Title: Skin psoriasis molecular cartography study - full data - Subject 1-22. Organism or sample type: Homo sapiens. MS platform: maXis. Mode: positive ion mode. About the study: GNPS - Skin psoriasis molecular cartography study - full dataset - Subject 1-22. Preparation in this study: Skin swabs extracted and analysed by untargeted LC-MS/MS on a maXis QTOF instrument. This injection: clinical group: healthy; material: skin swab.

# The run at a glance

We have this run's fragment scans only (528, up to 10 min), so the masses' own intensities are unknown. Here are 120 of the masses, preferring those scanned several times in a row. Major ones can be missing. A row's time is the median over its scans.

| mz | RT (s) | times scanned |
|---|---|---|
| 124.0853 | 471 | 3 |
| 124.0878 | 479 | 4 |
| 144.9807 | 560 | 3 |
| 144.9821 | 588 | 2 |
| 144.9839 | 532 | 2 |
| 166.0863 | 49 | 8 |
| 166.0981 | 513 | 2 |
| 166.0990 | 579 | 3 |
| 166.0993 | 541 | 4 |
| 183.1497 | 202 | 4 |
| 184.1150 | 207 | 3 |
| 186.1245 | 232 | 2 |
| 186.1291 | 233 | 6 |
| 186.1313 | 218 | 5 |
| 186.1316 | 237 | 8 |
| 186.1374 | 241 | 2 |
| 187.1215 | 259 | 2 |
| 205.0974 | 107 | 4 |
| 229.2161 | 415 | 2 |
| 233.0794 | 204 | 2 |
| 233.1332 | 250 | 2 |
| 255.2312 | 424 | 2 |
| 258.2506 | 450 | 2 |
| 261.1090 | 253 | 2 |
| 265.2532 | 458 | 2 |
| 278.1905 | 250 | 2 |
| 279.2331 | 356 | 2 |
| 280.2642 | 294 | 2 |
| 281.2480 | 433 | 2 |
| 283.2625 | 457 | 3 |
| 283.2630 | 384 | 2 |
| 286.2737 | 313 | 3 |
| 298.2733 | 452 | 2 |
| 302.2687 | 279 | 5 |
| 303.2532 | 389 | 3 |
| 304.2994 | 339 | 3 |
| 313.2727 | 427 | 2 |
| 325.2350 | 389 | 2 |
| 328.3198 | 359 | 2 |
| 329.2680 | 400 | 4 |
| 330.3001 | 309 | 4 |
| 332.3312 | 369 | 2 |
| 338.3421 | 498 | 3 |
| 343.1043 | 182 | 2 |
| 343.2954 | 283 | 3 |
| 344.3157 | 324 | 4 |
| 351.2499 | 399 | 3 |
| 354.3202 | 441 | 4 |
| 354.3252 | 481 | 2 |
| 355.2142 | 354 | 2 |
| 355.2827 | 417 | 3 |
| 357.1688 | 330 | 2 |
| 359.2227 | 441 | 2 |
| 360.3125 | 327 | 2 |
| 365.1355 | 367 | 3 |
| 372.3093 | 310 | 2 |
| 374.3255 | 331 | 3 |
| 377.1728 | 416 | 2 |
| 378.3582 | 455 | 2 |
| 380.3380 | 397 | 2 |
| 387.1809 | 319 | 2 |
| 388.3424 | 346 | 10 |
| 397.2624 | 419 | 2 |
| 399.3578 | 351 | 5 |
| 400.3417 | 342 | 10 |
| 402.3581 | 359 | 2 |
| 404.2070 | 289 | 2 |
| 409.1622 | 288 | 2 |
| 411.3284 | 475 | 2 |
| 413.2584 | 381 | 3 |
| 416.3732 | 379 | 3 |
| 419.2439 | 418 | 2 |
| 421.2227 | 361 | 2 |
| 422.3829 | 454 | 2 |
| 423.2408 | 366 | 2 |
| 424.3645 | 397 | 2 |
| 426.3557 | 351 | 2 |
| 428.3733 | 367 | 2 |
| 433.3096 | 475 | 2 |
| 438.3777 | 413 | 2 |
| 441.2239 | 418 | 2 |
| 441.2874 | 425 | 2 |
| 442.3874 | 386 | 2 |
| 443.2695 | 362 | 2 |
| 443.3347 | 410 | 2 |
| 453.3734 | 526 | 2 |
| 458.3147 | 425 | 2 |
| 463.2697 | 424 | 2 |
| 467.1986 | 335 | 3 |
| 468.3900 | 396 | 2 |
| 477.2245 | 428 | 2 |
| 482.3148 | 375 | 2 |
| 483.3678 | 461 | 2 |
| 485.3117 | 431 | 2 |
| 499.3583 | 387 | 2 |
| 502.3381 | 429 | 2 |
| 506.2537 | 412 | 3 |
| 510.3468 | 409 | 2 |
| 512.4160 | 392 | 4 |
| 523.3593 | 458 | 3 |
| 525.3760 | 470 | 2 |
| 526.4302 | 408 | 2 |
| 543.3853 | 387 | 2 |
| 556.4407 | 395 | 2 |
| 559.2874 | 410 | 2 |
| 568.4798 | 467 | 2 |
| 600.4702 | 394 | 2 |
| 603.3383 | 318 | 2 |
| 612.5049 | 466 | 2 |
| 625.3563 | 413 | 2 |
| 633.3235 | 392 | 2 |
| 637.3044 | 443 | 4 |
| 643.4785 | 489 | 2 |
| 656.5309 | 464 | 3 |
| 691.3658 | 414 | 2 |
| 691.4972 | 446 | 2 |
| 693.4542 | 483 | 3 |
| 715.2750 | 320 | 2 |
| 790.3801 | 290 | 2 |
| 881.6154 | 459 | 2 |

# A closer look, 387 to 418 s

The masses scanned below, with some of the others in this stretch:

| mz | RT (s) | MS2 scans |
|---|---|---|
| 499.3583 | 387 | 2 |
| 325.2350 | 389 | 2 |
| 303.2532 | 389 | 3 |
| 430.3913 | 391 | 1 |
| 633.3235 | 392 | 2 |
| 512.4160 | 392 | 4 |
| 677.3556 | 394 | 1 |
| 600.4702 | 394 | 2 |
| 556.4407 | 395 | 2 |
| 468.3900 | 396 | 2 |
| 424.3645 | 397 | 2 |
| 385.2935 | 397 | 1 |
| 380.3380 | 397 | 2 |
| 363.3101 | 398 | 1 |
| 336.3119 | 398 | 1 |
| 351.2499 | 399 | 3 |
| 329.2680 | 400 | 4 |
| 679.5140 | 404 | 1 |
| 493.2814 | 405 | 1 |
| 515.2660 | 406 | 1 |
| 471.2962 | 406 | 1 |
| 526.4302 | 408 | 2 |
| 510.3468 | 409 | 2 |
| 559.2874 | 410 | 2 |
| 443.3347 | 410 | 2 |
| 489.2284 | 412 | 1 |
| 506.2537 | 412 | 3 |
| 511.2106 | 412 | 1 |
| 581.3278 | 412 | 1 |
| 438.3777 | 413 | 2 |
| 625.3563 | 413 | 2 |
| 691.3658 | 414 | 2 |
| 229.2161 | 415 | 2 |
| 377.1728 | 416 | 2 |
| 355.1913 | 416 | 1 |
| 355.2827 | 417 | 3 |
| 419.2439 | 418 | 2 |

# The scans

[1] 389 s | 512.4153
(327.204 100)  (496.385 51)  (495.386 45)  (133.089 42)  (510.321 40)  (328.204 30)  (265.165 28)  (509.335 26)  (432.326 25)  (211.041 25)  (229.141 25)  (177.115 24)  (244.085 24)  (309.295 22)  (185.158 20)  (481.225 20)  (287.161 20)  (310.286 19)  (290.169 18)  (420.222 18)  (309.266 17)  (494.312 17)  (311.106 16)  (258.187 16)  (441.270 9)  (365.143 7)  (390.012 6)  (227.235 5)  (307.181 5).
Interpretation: Ion formula probably C26H58NO8+.

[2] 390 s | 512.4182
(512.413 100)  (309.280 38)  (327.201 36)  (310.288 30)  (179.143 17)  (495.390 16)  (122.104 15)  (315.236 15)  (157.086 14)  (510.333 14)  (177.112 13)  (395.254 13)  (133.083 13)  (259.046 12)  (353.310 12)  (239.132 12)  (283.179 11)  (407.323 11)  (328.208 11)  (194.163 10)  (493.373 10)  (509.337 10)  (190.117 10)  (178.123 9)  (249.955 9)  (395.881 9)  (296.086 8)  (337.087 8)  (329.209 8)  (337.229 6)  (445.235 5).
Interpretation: Ion formula probably C26H58NO8+. This scan alone may not settle the call.

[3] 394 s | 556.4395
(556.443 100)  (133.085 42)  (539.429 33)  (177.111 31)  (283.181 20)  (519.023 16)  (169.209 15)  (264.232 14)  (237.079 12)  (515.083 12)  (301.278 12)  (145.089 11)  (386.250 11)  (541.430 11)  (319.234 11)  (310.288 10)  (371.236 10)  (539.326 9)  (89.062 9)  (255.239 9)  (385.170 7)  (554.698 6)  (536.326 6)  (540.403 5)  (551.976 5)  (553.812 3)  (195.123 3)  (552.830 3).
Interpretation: Ion formula probably C28H62NO9+.

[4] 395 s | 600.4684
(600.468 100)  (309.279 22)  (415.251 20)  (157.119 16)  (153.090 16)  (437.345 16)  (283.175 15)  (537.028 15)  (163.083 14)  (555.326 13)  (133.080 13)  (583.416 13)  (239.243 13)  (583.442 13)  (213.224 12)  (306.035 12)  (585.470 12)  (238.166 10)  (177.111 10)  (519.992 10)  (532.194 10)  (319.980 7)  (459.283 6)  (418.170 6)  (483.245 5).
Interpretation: Composition C30H66NO10+; not identified further. This scan alone may not settle the call.

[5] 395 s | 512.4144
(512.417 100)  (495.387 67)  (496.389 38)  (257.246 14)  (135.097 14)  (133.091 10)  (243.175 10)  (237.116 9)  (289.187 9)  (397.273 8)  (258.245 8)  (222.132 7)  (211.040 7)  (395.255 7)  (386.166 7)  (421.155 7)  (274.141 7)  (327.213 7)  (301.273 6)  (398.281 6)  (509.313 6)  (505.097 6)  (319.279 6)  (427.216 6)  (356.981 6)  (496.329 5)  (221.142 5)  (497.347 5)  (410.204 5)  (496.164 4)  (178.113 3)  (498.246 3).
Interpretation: Ion formula probably C26H58NO8+. This scan alone may not settle the call.

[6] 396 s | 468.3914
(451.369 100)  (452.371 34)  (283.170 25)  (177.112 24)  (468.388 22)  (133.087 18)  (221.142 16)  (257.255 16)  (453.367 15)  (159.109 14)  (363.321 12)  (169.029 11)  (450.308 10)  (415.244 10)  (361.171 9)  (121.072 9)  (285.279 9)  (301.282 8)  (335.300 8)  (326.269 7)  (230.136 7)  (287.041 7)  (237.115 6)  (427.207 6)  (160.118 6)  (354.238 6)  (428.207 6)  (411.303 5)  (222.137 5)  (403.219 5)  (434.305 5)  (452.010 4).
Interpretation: Ion formula probably C24H54NO7+. This scan alone may not settle the call.

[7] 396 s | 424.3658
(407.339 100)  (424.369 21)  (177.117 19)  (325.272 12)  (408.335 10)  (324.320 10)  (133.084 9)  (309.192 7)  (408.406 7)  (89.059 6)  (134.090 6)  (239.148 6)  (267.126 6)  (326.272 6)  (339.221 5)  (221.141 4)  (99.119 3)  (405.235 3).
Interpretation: [M+NH4]+ of C22H46O6; probably Laureth-5, CCCCCCCCCCCCOCCOCCOCCOCCOCCO or a near isomer. This scan alone may not settle the call. Confidence 0.76.
Peak assignments: 239.148: C10H23O6+; 325.272: C20H37O3+; 407.339: C22H47O6+ loss of NH3

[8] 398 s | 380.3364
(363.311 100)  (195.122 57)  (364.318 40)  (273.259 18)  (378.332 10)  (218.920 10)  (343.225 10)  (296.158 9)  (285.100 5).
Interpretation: [M+NH4]+ of C20H42O5; probably 3,6,9,12-Tetraoxatetracosan-1-ol, CCCCCCCCCCCCOCCOCCOCCOCCO or a near isomer. Confidence 0.76.
Peak assignments: 195.122: C8H19O5+; 363.311: C20H43O5+ loss of NH3

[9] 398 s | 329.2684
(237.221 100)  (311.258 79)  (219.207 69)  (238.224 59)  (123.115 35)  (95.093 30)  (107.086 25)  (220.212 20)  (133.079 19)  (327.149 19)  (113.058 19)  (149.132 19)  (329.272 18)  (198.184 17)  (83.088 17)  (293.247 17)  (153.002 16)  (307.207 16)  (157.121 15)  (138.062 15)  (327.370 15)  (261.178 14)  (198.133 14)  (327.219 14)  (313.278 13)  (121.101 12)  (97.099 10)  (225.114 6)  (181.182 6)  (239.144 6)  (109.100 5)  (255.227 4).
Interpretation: Tentatively the lipid MG 16:1 (C19H36O4, [M+H]+). Some main peaks are unassigned, so the spectrum may be mixed.

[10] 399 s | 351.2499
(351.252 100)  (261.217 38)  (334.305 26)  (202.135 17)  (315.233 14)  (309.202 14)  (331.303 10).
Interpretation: Comes out with scan 9, and together they fit one molecule, C19H36O4, as [M+H]+ there and [M+Na]+ here. So this ion is probably C19H36NaO4+.

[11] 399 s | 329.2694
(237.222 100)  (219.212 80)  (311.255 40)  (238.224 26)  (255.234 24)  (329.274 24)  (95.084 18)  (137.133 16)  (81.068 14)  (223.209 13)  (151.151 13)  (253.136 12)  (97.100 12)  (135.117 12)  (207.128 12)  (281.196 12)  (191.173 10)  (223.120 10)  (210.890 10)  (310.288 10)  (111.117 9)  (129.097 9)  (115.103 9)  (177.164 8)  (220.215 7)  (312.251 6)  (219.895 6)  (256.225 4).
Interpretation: Composition C19H37O4+; not identified further. This scan alone may not settle the call.

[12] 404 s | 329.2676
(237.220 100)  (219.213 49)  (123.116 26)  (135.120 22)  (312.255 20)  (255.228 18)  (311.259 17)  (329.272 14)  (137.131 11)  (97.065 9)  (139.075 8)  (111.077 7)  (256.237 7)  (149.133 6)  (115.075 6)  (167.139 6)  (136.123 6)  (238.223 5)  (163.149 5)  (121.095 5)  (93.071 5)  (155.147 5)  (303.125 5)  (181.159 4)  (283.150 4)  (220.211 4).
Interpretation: Probably MG 16:1, C19H36O4, as [M+H]+. This scan alone may not settle the call. Confidence 0.74.
Peak assignments: 97.065: C6H9O+; 115.075: C6H11O2+; 123.116: C9H15+; 137.131: C10H17+; 139.075: C8H11O2+; 149.133: C11H17+; 163.149: C12H19+; 181.159: C12H21O+; 237.220: C16H29O+ loss of C3H8O3; 311.259: C19H35O3+ loss of H2O; 329.272: C19H37O4+ precursor

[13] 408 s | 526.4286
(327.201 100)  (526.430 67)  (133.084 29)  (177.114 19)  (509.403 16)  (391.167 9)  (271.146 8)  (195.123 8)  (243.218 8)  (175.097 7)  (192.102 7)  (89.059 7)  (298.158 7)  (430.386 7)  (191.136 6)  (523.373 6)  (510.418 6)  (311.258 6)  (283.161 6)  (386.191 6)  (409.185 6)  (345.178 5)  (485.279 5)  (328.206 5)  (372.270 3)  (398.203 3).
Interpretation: Ion C27H60NO8+, likely [M+NH4]+ of C27H56O8; structure open. This scan alone may not settle the call. Confidence 0.83.
Candidates for C27H56O8 [M+NH4]+, with the chance of each: CCCCCCCCCCCCCOCCOCCOCCOCCOCCOCCOCCO (0.18); CC(C)CCCCCCCCCCOCCOCCOCCOCCOCCOCCOCCO (0.13); none of these (0.69)
Peak assignments: 175.097: C8H15O4+; 192.102: C11H14NO2+; 195.123: C8H19O5+; 327.201: C14H31O8+; 430.386: C25H52NO4+; 509.403: C27H57O8+ loss of NH3; 526.430: C27H60NO8+ precursor

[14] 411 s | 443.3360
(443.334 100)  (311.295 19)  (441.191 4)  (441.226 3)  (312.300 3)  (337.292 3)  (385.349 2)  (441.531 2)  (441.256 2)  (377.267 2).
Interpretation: Ion formula probably C25H47O6+. Confidence 0.71.
Candidates for C25H46O6 [M+H]+, with the chance of each: 4-O-(1-hydroxy-5-oxoicosan-2-yl) 1-O-methyl butanedioate, CCCCCCCCCCCCCCCC(=O)CCC(CO)OC(=O)CCC(=O)OC (0.11); none of these (0.89)
Peak assignments: 311.295: C20H39O2+; 377.267: C23H37O4+; 443.334: C25H47O6+ precursor

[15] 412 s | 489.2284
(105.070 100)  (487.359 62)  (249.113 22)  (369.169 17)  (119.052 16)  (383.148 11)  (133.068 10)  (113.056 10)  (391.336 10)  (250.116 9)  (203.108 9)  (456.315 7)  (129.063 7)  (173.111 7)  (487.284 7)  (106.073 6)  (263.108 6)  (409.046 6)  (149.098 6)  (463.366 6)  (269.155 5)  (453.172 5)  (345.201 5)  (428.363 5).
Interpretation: Ion formula probably C30H33O6+. This ion alone may not settle the call. Confidence 0.65.
Peak assignments: 105.070: C8H9+; 203.108: C13H15O2+; 249.113: C14H17O4+; 263.108: C18H15O2+; 269.155: C18H21O2+; 369.169: C22H25O5+; 383.148: C22H23O6+

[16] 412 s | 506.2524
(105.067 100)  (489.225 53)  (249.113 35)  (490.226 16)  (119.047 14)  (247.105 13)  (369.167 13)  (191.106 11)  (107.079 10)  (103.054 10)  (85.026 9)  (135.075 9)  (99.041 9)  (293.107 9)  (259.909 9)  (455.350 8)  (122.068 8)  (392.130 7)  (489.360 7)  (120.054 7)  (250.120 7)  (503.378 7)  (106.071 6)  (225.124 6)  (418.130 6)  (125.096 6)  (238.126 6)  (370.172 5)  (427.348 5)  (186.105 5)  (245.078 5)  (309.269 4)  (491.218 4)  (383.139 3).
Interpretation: Mass differences fit NH3 to 489.225. By mass alone: 103.054 C8H7+.

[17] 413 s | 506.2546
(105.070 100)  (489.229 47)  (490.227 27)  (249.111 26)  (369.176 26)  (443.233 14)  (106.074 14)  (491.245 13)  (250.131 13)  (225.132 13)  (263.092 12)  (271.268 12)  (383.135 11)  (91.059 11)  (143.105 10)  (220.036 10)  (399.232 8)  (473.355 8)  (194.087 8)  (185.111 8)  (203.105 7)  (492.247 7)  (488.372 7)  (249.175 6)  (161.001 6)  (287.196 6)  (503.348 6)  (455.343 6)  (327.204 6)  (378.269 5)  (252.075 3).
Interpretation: Ion C30H36NO6+, likely [M+NH4]+ of C30H32O6; structure open. This scan alone may not settle the call. Confidence 0.85.
Candidates for C30H32O6 [M+NH4]+, with the chance of each: Cc1ccc(C2OCC(C3OC(c4ccc(C)cc4)OC4COC(c5ccc(C)cc5)OC43)O2)cc1 (0.18); none of these (0.82)
Peak assignments: 105.070: C8H9+; 143.105: C8H15O2+; 203.105: C13H15O2+; 225.132: C9H21O6+; 249.111: C14H17O4+; 263.092: C14H15O5+; 383.135: C21H21NO6+•; 399.232: C28H31O2+; 489.229: C30H33O6+ loss of NH3

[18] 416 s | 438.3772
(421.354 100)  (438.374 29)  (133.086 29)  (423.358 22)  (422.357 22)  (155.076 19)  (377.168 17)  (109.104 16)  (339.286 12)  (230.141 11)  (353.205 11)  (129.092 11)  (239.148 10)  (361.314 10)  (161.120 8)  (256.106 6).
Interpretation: Ion C23H52NO6+, likely [M+NH4]+ of C23H48O6; structure open. This scan alone may not settle the call. Confidence 0.72.
Candidates for C23H48O6 [M+NH4]+, with the chance of each: 2-[2-[2-[2-(2-tridecoxyethoxy)ethoxy]ethoxy]ethoxy]ethanol, CCCCCCCCCCCCCOCCOCCOCCOCCOCCO (0.10); CC(C)CCCCCCCCCCOCCOCCOCCOCCOCCO (0.03); none of these (0.87)
Peak assignments: 129.092: C7H13O2+; 239.148: C10H23O6+; 339.286: C21H39O3+; 421.354: C23H49O6+ loss of NH3; 438.374: C23H52NO6+ precursor

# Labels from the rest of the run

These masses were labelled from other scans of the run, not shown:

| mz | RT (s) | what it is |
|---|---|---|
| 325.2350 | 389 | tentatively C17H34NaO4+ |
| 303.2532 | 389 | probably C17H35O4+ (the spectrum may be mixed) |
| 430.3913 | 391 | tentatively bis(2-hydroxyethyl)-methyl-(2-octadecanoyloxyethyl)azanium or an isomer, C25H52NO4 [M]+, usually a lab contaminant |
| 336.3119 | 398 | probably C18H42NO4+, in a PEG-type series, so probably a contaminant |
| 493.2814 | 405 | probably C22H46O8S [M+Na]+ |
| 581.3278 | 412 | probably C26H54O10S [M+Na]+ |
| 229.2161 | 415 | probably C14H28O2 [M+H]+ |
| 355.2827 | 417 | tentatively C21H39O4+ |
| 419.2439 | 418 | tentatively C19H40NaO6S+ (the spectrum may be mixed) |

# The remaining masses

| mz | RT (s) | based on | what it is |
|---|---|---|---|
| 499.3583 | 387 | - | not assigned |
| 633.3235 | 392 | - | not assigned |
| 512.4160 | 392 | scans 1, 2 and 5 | tentatively C26H58NO8+, in a PEG-type series, so probably a contaminant |
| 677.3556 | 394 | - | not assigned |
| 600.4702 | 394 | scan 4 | probably C30H66NO10+, in a PEG-type series, so probably a contaminant |
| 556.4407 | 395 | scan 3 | tentatively C28H62NO9+, in a PEG-type series, so probably a contaminant |
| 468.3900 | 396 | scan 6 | tentatively C24H54NO7+, in a PEG-type series, so probably a contaminant |
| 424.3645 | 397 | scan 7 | likely Laureth-5 or an isomer, C22H46O6 [M+NH4]+, usually a lab contaminant |
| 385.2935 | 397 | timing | probably [M+Na]+ of the molecule that gives 380.3380 (likely 3,6,9,12-Tetraoxatetracosan-1-ol or an isomer), usually a lab contaminant |
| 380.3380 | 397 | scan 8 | likely 3,6,9,12-Tetraoxatetracosan-1-ol or an isomer, C20H42O5 [M+NH4]+, usually a lab contaminant |
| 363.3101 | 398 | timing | probably [M+H]+ of the molecule that gives 380.3380 (likely 3,6,9,12-Tetraoxatetracosan-1-ol or an isomer), usually a lab contaminant |
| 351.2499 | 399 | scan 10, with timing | probably [M+Na]+ of the molecule that gives 329.2680 (likely MG 16:1) |
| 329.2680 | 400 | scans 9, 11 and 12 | likely MG 16:1, C19H36O4 [M+H]+ |
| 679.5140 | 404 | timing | probably [2M+Na]+ of the molecule that gives 329.2680 (likely MG 16:1) |
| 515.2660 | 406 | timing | probably [M+2Na-H]+ of the molecule that gives 493.2814 (C22H46O8S) |
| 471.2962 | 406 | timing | probably [M+H]+ of the molecule that gives 493.2814 (C22H46O8S) |
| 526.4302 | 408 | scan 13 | probably C27H56O8 [M+NH4]+ |
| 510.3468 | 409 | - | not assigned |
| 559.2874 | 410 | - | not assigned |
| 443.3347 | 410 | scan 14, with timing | tentatively C25H47O6+, though it may just be [M+Na]+ of the molecule that gives 438.3777 (C23H48O6) |
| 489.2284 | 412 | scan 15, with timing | probably [M+H]+ of the molecule that gives 506.2537 (C30H32O6) |
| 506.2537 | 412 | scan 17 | probably C30H32O6 [M+NH4]+ |
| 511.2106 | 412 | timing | probably [M+Na]+ of the molecule that gives 506.2537 (C30H32O6) |
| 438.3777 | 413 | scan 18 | probably C23H48O6 [M+NH4]+ |
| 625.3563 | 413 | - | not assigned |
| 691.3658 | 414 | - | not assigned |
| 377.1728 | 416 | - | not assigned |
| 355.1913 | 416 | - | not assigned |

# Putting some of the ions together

- At 397 s, 3 masses probably come from one molecule, likely 3,6,9,12-Tetraoxatetracosan-1-ol or an isomer (C20H42O5), usually a lab contaminant: 380.3380 [M+NH4]+, 363.3101 [M+H]+ and 385.2935 [M+Na]+.
- At 400 s, 3 masses probably come from one molecule, likely MG 16:1 (C19H36O4): 329.2680 [M+H]+, 351.2499 [M+Na]+ and 679.5140 [2M+Na]+.
- At 405 s, 3 masses probably come from one molecule, C22H46O8S: 493.2814 [M+Na]+, 471.2962 [M+H]+ and 515.2660 [M+2Na-H]+.
- At 412 s, 3 masses probably come from one molecule, C30H32O6: 506.2537 [M+NH4]+, 489.2284 [M+H]+ and 511.2106 [M+Na]+.